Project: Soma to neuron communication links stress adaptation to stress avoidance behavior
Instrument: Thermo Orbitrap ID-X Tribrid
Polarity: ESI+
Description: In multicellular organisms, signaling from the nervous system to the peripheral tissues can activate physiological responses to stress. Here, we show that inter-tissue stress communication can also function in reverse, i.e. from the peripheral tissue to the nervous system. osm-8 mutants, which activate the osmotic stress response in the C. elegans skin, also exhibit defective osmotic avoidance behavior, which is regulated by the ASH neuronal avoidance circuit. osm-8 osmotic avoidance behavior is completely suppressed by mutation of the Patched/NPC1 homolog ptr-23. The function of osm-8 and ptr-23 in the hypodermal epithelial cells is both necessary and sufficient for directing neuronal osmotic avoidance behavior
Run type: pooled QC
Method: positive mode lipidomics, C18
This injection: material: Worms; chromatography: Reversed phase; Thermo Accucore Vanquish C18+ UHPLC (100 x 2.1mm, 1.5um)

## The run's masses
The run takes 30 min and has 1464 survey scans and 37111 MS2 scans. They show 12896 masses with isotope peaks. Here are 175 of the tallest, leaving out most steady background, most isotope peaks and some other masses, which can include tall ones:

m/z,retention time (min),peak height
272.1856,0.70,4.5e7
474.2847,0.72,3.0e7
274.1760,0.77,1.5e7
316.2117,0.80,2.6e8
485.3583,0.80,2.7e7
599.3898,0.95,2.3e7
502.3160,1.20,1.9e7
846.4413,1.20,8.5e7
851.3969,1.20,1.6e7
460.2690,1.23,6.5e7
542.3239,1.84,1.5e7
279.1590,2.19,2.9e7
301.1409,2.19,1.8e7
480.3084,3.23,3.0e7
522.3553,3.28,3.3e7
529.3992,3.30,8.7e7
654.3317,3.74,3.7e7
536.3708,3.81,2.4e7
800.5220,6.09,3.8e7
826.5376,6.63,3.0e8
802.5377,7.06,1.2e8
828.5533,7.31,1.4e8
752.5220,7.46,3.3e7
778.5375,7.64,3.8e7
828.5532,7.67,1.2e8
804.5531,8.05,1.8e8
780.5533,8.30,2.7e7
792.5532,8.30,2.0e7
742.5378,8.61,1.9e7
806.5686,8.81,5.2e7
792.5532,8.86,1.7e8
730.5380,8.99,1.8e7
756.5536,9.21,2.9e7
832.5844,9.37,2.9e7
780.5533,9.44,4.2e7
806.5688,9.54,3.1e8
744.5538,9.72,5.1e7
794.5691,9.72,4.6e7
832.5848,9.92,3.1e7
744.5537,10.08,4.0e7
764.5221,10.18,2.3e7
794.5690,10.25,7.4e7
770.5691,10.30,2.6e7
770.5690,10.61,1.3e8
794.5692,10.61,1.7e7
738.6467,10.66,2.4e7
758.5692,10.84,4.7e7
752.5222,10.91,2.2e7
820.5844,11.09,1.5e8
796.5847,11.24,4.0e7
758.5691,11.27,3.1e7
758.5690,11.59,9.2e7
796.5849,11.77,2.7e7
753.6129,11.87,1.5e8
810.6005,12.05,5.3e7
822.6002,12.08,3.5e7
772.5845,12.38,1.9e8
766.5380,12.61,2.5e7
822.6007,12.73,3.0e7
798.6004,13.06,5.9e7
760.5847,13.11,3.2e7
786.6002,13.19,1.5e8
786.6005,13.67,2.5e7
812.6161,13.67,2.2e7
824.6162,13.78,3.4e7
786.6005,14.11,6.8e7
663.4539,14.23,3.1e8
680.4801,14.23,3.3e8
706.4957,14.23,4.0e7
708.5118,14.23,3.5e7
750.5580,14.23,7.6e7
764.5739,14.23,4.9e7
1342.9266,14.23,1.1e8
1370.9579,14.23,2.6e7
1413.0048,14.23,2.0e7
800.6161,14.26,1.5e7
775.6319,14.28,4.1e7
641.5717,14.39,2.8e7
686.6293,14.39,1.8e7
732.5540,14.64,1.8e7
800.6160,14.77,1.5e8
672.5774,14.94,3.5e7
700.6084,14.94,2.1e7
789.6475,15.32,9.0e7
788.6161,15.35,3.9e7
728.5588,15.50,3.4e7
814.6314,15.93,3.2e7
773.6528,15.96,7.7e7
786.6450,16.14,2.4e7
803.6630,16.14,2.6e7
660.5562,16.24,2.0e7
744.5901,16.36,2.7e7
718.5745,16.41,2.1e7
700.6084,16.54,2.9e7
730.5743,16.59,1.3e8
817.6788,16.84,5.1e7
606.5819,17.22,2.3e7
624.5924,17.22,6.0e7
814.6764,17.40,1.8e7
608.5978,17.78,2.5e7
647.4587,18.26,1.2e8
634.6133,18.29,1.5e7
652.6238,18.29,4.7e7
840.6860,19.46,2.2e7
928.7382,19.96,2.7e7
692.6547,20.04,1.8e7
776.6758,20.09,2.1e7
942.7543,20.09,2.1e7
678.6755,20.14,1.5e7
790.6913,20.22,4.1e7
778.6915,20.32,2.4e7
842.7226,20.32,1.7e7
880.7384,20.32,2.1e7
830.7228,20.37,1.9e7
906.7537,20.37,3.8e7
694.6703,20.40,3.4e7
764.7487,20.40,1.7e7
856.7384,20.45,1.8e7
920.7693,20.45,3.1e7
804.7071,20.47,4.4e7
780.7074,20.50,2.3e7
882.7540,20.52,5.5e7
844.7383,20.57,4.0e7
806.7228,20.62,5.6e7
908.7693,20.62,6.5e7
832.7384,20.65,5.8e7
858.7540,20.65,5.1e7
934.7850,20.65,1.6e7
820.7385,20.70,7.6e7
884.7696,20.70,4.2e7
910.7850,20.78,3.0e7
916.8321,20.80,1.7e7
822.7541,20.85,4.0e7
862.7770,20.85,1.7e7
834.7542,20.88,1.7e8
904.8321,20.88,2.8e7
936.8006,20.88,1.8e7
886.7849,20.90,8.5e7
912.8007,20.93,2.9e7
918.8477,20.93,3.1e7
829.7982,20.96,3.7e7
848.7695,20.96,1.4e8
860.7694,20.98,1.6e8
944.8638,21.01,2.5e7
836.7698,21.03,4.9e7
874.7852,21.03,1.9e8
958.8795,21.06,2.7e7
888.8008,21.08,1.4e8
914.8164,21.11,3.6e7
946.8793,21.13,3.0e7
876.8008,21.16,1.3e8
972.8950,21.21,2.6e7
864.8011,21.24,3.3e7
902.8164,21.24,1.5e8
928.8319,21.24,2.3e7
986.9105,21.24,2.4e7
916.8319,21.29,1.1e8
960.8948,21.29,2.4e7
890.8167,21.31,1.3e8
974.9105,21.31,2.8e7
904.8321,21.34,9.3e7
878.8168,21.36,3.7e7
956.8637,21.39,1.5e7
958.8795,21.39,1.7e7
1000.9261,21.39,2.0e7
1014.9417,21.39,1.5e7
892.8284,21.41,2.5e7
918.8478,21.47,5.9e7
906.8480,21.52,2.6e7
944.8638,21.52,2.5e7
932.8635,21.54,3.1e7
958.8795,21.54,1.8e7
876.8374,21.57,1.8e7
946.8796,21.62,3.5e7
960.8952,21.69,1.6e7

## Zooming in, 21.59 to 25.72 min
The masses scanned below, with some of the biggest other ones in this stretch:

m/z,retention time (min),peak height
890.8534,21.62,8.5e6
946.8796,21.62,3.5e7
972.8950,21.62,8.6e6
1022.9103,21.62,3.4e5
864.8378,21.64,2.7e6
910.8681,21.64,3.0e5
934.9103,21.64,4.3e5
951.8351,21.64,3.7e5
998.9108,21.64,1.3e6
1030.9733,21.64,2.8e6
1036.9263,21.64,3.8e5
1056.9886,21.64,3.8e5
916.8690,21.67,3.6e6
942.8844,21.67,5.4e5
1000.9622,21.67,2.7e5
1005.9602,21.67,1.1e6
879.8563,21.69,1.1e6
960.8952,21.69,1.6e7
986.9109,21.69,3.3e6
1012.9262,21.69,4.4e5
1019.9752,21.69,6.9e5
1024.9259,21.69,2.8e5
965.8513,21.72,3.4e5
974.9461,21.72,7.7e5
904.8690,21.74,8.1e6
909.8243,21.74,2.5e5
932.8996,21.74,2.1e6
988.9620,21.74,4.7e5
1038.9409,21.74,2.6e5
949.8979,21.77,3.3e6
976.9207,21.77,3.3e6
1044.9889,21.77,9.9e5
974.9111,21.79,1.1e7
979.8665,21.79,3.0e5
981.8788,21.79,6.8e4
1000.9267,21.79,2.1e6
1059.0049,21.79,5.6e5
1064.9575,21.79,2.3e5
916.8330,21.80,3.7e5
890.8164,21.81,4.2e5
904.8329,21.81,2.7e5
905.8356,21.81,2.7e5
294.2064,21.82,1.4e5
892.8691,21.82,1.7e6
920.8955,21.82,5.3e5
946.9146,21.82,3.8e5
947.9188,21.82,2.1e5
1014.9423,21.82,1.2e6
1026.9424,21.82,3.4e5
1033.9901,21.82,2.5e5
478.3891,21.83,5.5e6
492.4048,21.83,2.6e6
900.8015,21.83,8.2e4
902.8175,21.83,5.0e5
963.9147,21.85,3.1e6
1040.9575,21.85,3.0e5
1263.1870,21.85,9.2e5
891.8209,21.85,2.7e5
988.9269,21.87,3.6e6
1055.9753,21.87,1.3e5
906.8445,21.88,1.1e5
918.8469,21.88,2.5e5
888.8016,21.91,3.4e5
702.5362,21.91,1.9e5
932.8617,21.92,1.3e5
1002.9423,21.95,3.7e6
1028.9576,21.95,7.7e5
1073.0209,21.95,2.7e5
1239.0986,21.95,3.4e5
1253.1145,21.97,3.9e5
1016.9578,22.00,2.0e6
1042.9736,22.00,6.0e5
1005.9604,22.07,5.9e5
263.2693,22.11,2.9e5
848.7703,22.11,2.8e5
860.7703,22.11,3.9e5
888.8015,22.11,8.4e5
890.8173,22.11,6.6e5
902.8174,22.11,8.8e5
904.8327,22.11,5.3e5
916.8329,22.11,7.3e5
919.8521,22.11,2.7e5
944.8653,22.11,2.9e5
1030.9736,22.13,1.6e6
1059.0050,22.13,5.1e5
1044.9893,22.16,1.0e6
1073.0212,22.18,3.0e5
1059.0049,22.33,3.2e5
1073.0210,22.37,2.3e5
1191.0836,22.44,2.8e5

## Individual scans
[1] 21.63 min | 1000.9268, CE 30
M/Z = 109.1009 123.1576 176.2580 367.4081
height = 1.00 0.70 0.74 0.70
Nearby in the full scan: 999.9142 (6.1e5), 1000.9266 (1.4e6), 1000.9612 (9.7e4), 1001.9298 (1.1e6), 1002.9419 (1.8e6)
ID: Ion formula probably C64H122NO6+.

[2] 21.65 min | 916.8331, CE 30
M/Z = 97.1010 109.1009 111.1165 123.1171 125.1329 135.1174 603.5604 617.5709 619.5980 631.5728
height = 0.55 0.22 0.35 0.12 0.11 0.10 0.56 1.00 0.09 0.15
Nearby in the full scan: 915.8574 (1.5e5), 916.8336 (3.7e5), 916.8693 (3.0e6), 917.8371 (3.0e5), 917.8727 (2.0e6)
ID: Ion formula probably C58H110NO6+.
Peak assignments:
  617.5709 C37H77O6+
  135.1174 C10H15+
  125.1329 C9H17+
  123.1171 C9H15+
  111.1165 C8H15+
  109.1009 C8H13+
  97.1010 C7H13+

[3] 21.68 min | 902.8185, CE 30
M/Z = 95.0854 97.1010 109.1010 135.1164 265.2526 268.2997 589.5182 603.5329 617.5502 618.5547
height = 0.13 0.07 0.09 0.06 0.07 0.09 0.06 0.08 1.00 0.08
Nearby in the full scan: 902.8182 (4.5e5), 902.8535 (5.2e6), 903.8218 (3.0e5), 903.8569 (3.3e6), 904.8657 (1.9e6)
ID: Ion formula probably C57H108NO6+.
Peak assignments:
  617.5502 C40H73O4+
  603.5329 C39H71O4+
  589.5182 C38H69O4+
  268.2997 C18H38N+
  265.2526 C18H33O+
  135.1164 C10H15+
  109.1010 C8H13+
  97.1010 C7H13+
  95.0854 C7H11+

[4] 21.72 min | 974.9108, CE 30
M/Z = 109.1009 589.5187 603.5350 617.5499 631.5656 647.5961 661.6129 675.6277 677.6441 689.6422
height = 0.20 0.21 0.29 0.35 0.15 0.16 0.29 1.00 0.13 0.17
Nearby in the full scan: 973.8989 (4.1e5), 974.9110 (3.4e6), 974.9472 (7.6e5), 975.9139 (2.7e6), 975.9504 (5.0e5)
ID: [M+NH4]+ of TG 59:2, C62H116O6 (rule-based lipid annotation).
Peak assignments:
  689.6422 C45H85O4+
  677.6441 C44H85O4+
  675.6277 C44H83O4+
  661.6129 C43H81O4+
  647.5961 C42H79O4+
  631.5656 C41H75O4+
  617.5499 C40H73O4+
  603.5350 C39H71O4+
  589.5187 C38H69O4+
  109.1009 C8H13+

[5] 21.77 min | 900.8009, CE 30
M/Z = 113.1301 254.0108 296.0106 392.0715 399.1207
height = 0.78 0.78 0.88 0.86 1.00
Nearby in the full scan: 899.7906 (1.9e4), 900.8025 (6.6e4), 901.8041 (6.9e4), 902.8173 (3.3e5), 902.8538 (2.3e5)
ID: Composition C57H106NO6+; not identified further.

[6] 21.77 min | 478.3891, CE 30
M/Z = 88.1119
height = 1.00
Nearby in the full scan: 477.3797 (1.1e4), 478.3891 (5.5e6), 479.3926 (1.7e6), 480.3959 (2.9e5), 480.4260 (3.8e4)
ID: Composition C29H52NO4+; not identified further. Class: Steroids and steroid derivatives.
Peak assignments:
  88.1119 C5H14N+

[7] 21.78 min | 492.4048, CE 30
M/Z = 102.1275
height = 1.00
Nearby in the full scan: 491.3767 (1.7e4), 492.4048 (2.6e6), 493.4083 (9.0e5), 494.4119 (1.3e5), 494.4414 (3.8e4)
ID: Ion formula probably C30H54NO4+.
Peak assignments:
  102.1275 C6H16N+

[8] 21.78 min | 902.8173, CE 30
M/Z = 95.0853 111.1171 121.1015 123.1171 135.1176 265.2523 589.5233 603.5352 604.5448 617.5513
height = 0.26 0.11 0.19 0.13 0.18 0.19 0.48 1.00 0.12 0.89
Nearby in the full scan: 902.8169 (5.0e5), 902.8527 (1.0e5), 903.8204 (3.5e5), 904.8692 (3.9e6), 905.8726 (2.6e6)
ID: [M+NH4]+ of TG 54:3, C57H104O6 (rule-based lipid annotation).
Peak assignments:
  603.5352 C39H71O4+
  265.2523 C18H33O+
  123.1171 C9H15+
  121.1015 C9H13+
  111.1171 C8H15+
  95.0853 C7H11+

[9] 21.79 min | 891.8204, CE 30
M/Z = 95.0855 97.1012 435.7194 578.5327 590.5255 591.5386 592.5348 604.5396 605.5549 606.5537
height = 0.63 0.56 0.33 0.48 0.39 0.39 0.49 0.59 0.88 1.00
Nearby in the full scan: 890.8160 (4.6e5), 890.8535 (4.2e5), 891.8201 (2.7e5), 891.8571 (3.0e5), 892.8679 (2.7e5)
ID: Ion formula probably C56H108NO6+. The selected precursor is its M+1 isotope peak. The spectrum may be mixed.

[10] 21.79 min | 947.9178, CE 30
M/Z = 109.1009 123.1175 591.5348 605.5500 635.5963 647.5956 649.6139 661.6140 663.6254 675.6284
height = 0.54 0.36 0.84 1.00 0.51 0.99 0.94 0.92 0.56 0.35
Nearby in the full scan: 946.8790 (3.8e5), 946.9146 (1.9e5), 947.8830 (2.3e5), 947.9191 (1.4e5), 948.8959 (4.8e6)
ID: By mass alone: 109.1009 C8H13+. The spectrum may be mixed.

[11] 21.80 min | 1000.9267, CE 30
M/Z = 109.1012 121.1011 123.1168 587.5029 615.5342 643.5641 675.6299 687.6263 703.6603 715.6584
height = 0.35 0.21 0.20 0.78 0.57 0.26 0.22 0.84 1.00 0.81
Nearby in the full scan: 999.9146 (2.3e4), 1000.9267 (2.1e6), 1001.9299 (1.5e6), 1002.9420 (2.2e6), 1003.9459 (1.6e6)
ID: Level 3: TG 61:3 | C64H118O6 | [M+NH4]+.
Peak assignments:
  715.6584 C47H87O4+
  703.6603 C46H87O4+
  687.6263 C45H83O4+
  643.5641 C42H75O4+
  615.5342 C40H71O4+
  587.5029 C38H67O4+
  123.1168 C9H15+
  121.1011 C9H13+
  109.1012 C8H13+

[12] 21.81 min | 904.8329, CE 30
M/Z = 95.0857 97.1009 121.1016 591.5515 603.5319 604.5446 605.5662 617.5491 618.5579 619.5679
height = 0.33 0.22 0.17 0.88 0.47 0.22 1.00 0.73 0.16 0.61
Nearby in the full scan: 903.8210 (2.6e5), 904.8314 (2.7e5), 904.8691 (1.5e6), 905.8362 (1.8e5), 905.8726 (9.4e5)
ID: Composition C57H110NO6+; not identified further. The spectrum may be mixed.

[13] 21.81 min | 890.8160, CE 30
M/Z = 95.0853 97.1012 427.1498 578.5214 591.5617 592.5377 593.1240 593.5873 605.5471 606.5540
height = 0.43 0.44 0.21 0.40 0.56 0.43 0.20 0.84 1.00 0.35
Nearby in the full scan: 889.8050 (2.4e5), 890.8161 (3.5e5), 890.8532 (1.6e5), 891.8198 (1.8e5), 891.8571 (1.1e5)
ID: Ion formula probably C56H108NO6+.

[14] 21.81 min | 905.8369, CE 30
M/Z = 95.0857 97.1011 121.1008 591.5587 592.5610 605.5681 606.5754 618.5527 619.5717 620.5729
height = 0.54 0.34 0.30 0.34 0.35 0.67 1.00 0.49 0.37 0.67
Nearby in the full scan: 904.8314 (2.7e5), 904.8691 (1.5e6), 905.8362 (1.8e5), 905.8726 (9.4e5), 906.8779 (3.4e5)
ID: Ion formula probably C57H110NO6+. The selected precursor is its M+1 isotope peak. The spectrum may be mixed.

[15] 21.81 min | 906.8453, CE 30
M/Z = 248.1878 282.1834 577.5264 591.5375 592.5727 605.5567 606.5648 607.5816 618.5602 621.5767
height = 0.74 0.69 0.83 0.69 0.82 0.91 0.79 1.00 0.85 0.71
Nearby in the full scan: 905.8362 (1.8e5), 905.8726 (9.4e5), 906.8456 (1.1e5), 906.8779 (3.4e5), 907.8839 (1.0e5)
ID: Ion formula probably C57H112NO6+. A better scan would help confirm this. The spectrum may be mixed.

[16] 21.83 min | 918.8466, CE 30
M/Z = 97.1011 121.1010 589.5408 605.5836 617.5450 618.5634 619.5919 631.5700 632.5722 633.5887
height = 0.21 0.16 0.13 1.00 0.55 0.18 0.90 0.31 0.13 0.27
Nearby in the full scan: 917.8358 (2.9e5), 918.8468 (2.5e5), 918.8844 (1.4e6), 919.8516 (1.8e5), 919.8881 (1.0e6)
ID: Ion formula probably C58H112NO6+. The spectrum may be mixed.

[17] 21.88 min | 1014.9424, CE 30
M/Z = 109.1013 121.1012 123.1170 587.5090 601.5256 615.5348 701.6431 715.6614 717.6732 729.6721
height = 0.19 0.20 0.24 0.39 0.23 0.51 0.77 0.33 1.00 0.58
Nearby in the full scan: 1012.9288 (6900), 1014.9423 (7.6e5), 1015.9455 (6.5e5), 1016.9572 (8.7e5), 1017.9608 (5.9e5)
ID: Composition C65H124NO6+; not identified further. Class: Glycerolipids.
Peak assignments:
  717.6732 C47H89O4+
  701.6431 C46H85O4+
  615.5348 C40H71O4+
  123.1170 C9H15+
  121.1012 C9H13+
  109.1013 C8H13+

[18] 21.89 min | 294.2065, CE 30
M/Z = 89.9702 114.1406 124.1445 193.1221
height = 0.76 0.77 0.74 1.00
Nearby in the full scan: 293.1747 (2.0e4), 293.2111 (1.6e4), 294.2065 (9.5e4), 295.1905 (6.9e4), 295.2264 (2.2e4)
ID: Ion formula probably C17H28NO3+.
Peak assignments:
  193.1221 C12H17O2+

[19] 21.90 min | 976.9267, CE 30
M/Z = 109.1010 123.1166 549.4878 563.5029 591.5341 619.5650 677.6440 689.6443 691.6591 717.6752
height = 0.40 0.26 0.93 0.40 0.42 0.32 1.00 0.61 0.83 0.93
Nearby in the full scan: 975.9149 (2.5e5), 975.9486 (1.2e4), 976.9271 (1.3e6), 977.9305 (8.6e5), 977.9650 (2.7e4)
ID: Lipid: TG 59:1 (C62H118O6, [M+NH4]+). Only the total of carbons and double bonds is known.
Peak assignments:
  717.6752 C47H89O4+
  691.6591 C45H87O4+
  689.6443 C45H85O4+
  677.6440 C44H85O4+
  619.5650 C40H75O4+
  591.5341 C38H71O4+
  563.5029 C36H67O4+
  549.4878 C35H65O4+
  123.1166 C9H15+
  109.1010 C8H13+

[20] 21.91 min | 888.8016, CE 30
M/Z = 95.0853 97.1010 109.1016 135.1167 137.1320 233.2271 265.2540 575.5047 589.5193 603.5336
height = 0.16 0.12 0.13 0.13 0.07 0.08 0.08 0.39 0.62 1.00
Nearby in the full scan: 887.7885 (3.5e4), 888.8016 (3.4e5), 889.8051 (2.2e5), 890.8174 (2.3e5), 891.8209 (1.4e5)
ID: [M+NH4]+ of TG 53:3, C56H102O6 (rule-based lipid annotation). Only the total of carbons and double bonds is known.
Peak assignments:
  603.5336 C39H71O4+
  589.5193 C38H69O4+
  137.1320 C10H17+
  135.1167 C10H15+
  109.1016 C8H13+
  97.1010 C7H13+
  95.0853 C7H11+

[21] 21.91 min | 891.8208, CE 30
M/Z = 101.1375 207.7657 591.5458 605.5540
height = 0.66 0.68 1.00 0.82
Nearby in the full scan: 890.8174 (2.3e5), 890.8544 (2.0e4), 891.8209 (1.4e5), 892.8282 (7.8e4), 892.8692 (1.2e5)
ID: Composition C56H108NO6+; not identified further. The selected precursor is its M+1 isotope peak.

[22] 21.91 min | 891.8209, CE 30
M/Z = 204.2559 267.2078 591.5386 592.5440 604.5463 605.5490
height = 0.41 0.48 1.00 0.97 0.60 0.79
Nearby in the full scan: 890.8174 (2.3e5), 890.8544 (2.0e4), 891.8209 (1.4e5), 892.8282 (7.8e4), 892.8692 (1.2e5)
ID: Composition C56H108NO6+; not identified further. The selected precursor is its M+1 isotope peak.

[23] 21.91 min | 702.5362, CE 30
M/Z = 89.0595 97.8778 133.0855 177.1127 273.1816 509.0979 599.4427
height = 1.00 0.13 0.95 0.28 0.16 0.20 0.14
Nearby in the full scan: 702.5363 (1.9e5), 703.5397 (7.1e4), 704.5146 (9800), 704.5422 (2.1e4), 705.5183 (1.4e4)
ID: Ion formula probably C35H76NO12+. A better scan would help confirm this.
Peak assignments:
  177.1127 C8H17O4+
  133.0855 C6H13O3+
  89.0595 C4H9O2+

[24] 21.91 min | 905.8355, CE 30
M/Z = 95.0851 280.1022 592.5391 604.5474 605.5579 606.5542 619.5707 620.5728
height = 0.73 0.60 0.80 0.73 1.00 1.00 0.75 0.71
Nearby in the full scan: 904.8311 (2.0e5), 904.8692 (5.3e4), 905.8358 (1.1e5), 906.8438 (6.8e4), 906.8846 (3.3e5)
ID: Ion formula probably C57H110NO6+. The selected precursor is its M+1 isotope peak.

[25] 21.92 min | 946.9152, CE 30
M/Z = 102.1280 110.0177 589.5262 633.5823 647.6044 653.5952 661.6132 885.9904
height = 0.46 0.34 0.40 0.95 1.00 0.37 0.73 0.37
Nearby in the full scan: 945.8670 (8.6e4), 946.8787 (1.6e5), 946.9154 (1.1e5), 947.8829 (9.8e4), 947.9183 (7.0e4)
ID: Ion formula probably C61H120NO5+. A better scan would help confirm this. The spectrum may be mixed.
Peak assignments:
  661.6132 C43H81O4+
  633.5823 C41H77O4+

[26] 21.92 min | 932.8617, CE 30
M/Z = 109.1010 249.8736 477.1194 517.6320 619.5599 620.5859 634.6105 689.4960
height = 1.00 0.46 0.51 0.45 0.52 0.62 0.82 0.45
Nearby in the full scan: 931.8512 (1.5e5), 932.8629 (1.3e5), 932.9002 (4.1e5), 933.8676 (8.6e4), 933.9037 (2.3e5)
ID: Composition C59H114NO6+; not identified further. A better scan would help confirm this. The spectrum may be mixed.

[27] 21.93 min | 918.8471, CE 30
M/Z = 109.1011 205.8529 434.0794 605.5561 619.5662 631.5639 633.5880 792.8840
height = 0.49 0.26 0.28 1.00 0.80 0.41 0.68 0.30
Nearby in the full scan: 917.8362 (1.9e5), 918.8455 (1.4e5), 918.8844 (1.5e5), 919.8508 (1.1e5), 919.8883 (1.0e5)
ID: Composition C58H112NO6+; not identified further. The spectrum may be mixed.

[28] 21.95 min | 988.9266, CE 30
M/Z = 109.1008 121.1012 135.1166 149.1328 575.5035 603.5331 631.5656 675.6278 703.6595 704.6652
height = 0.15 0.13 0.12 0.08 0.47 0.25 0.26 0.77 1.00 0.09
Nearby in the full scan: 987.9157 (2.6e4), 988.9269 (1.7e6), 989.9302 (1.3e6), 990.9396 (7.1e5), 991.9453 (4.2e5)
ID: Level 3: TG 60:2 | C63H118O6 | [M+NH4]+. Only the total of carbons and double bonds is known.
Peak assignments:
  703.6595 C46H87O4+
  675.6278 C44H83O4+
  631.5656 C41H75O4+
  603.5331 C39H71O4+
  575.5035 C37H67O4+
  149.1328 C11H17+
  135.1166 C10H15+
  121.1012 C9H13+
  109.1008 C8H13+

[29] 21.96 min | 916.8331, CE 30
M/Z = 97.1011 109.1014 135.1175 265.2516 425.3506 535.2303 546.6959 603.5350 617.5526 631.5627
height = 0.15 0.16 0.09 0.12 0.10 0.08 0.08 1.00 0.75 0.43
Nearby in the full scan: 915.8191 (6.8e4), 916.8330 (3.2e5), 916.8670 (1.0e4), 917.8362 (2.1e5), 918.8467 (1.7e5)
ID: [M+NH4]+ of TG 55:3, C58H106O6 (rule-based lipid annotation).
Peak assignments:
  603.5350 C39H71O4+
  265.2516 C18H33O+
  135.1175 C10H15+
  109.1014 C8H13+
  97.1011 C7H13+

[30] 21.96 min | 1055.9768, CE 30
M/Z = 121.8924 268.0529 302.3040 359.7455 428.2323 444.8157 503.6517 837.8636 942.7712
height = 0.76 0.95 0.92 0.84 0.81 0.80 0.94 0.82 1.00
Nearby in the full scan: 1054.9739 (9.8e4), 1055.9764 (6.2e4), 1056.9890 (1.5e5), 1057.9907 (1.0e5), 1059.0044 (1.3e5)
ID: Ion formula probably C68H128NO6+. The selected precursor is its M+1 isotope peak.

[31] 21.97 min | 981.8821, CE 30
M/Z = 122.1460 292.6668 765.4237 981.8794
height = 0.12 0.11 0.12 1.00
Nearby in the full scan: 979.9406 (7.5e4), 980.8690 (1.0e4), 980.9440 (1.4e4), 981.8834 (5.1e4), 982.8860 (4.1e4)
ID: Appears at about the same time as scan 19, and together they fit one molecule, C62H118O6, as [M+NH4]+ there and [M+Na]+ here. That would make the ion C62H118NaO6+.

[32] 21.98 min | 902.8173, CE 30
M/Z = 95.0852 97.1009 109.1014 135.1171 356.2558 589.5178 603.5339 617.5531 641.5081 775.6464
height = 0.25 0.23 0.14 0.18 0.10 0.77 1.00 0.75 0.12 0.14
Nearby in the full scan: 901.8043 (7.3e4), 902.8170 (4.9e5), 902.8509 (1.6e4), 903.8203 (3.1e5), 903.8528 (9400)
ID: Lipid: TG 54:3 (C57H104O6, [M+NH4]+).
Peak assignments:
  603.5339 C39H71O4+
  589.5178 C38H69O4+
  135.1171 C10H15+
  109.1014 C8H13+
  97.1009 C7H13+
  95.0852 C7H11+

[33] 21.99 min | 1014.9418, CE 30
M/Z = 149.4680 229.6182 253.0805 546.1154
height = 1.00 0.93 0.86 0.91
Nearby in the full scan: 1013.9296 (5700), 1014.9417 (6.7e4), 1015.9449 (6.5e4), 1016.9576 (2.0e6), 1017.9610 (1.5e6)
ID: Ion formula probably C65H124NO6+. A better scan would help confirm this. Much of the strong signal is not assigned to this ion.

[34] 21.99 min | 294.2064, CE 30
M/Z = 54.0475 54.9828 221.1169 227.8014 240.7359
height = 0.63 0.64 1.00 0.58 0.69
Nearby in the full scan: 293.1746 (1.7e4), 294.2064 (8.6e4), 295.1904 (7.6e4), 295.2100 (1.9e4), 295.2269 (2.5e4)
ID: Ion formula probably C17H28NO3+. Much of the strong signal is not assigned to this ion.

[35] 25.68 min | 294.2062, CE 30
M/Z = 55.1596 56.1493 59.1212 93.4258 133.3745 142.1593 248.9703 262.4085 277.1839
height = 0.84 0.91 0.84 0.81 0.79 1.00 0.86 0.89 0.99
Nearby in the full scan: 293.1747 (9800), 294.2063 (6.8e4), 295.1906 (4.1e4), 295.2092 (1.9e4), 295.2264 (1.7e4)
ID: Composition C17H28NO3+; not identified further. Much of the strong signal is not assigned to this ion.

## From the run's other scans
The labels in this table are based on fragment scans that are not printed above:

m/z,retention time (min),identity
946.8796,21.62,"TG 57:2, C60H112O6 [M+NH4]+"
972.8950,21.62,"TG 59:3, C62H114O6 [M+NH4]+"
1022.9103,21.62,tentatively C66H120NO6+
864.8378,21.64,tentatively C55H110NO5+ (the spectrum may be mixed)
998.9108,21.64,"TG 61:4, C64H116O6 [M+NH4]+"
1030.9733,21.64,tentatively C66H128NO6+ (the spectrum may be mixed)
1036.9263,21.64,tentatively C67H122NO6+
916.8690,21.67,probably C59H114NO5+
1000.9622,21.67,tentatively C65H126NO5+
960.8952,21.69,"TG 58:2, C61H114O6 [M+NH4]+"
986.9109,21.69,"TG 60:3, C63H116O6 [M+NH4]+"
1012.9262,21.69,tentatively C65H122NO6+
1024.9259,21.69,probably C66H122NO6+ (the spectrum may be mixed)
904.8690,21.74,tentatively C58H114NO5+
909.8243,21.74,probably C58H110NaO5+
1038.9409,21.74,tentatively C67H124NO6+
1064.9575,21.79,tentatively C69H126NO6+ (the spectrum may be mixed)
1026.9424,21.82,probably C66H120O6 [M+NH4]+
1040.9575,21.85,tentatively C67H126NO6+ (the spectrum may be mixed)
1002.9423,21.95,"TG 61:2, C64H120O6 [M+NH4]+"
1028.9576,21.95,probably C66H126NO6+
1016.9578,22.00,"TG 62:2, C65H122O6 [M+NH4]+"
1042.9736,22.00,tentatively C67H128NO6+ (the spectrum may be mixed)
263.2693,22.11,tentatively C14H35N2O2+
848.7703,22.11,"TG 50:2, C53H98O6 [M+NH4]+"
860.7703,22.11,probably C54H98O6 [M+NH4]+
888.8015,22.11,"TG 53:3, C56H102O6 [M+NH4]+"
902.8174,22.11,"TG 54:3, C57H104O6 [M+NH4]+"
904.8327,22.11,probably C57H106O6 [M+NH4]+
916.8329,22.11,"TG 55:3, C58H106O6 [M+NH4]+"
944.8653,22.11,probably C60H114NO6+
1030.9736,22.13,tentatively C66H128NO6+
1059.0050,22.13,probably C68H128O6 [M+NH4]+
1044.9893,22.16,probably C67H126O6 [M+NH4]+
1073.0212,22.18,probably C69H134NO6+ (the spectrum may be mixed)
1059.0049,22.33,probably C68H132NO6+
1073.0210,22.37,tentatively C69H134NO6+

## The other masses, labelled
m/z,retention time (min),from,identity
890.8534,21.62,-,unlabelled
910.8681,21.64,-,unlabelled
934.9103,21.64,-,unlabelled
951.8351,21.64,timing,probably [M+Na]+ of the molecule that gives 946.8796 (TG 57:2)
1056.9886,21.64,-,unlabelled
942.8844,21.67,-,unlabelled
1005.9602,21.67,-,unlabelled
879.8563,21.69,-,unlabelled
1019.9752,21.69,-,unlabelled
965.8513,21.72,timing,probably [M+Na]+ of the molecule that gives 960.8952 (TG 58:2)
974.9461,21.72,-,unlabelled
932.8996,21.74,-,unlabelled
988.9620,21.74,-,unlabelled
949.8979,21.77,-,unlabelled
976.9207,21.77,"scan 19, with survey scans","probably an isotope peak of 974.9111, and not the ion that its scan alone suggests"
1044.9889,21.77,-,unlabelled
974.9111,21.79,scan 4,"TG 59:2, C62H116O6 [M+NH4]+"
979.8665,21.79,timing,probably [M+Na]+ of the molecule that gives 974.9111 (TG 59:2)
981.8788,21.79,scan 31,probably C62H118NaO6+
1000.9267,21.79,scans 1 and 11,"TG 61:3, C64H118O6 [M+NH4]+"
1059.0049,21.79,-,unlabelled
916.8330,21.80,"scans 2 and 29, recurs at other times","TG 55:3, C58H106O6 [M+NH4]+ (perhaps background, or a peak's tail)"
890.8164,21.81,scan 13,tentatively C56H108NO6+
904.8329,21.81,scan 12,probably C57H110NO6+ (the spectrum may be mixed)
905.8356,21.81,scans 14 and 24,perhaps an isotope peak of C57H110NO6+
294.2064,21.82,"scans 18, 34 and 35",tentatively C17H28NO3+
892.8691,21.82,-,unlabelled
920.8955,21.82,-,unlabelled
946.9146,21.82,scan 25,tentatively C61H120NO5+ (the spectrum may be mixed)
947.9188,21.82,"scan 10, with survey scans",probably an isotope peak of 946.9146
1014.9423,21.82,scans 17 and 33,C65H124NO6+
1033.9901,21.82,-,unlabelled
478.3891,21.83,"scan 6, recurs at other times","C29H52NO4+ (perhaps background, or a peak's tail)"
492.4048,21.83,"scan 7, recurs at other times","tentatively C30H54NO4+ (perhaps background, or a peak's tail)"
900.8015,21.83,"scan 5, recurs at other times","probably C57H106NO6+ (perhaps background, or a peak's tail)"
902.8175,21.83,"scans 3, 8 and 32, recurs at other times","TG 54:3, C57H104O6 [M+NH4]+ (perhaps background, or a peak's tail)"
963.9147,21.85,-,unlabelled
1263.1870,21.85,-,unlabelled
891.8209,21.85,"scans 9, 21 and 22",perhaps an isotope peak of C56H108NO6+
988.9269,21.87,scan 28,"TG 60:2, C63H118O6 [M+NH4]+"
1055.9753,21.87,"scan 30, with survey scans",probably an isotope peak of 1054.9727
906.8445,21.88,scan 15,tentatively C57H112NO6+ (the spectrum may be mixed)
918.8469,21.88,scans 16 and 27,tentatively C58H112NO6+ (the spectrum may be mixed)
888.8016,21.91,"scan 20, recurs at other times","TG 53:3, C56H102O6 [M+NH4]+ (perhaps background, or a peak's tail)"
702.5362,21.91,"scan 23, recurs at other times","tentatively C35H76NO12+ (perhaps background, or a peak's tail)"
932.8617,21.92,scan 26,probably C59H114NO6+ (the spectrum may be mixed)
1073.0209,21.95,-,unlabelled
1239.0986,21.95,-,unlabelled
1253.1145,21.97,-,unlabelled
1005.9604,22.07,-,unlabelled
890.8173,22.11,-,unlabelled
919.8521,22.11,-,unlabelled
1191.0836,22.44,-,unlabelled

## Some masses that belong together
- At 21.62 min, 2 masses probably come from one molecule, TG 57:2 (C60H112O6): 946.8796 [M+NH4]+ and 951.8351 [M+Na]+.
- At 21.69 min, 2 masses probably come from one molecule, TG 58:2 (C61H114O6): 960.8952 [M+NH4]+ and 965.8513 [M+Na]+.
- At 21.79 min, 2 masses probably come from one molecule, TG 59:2 (C62H116O6): 974.9111 [M+NH4]+ and 979.8665 [M+Na]+.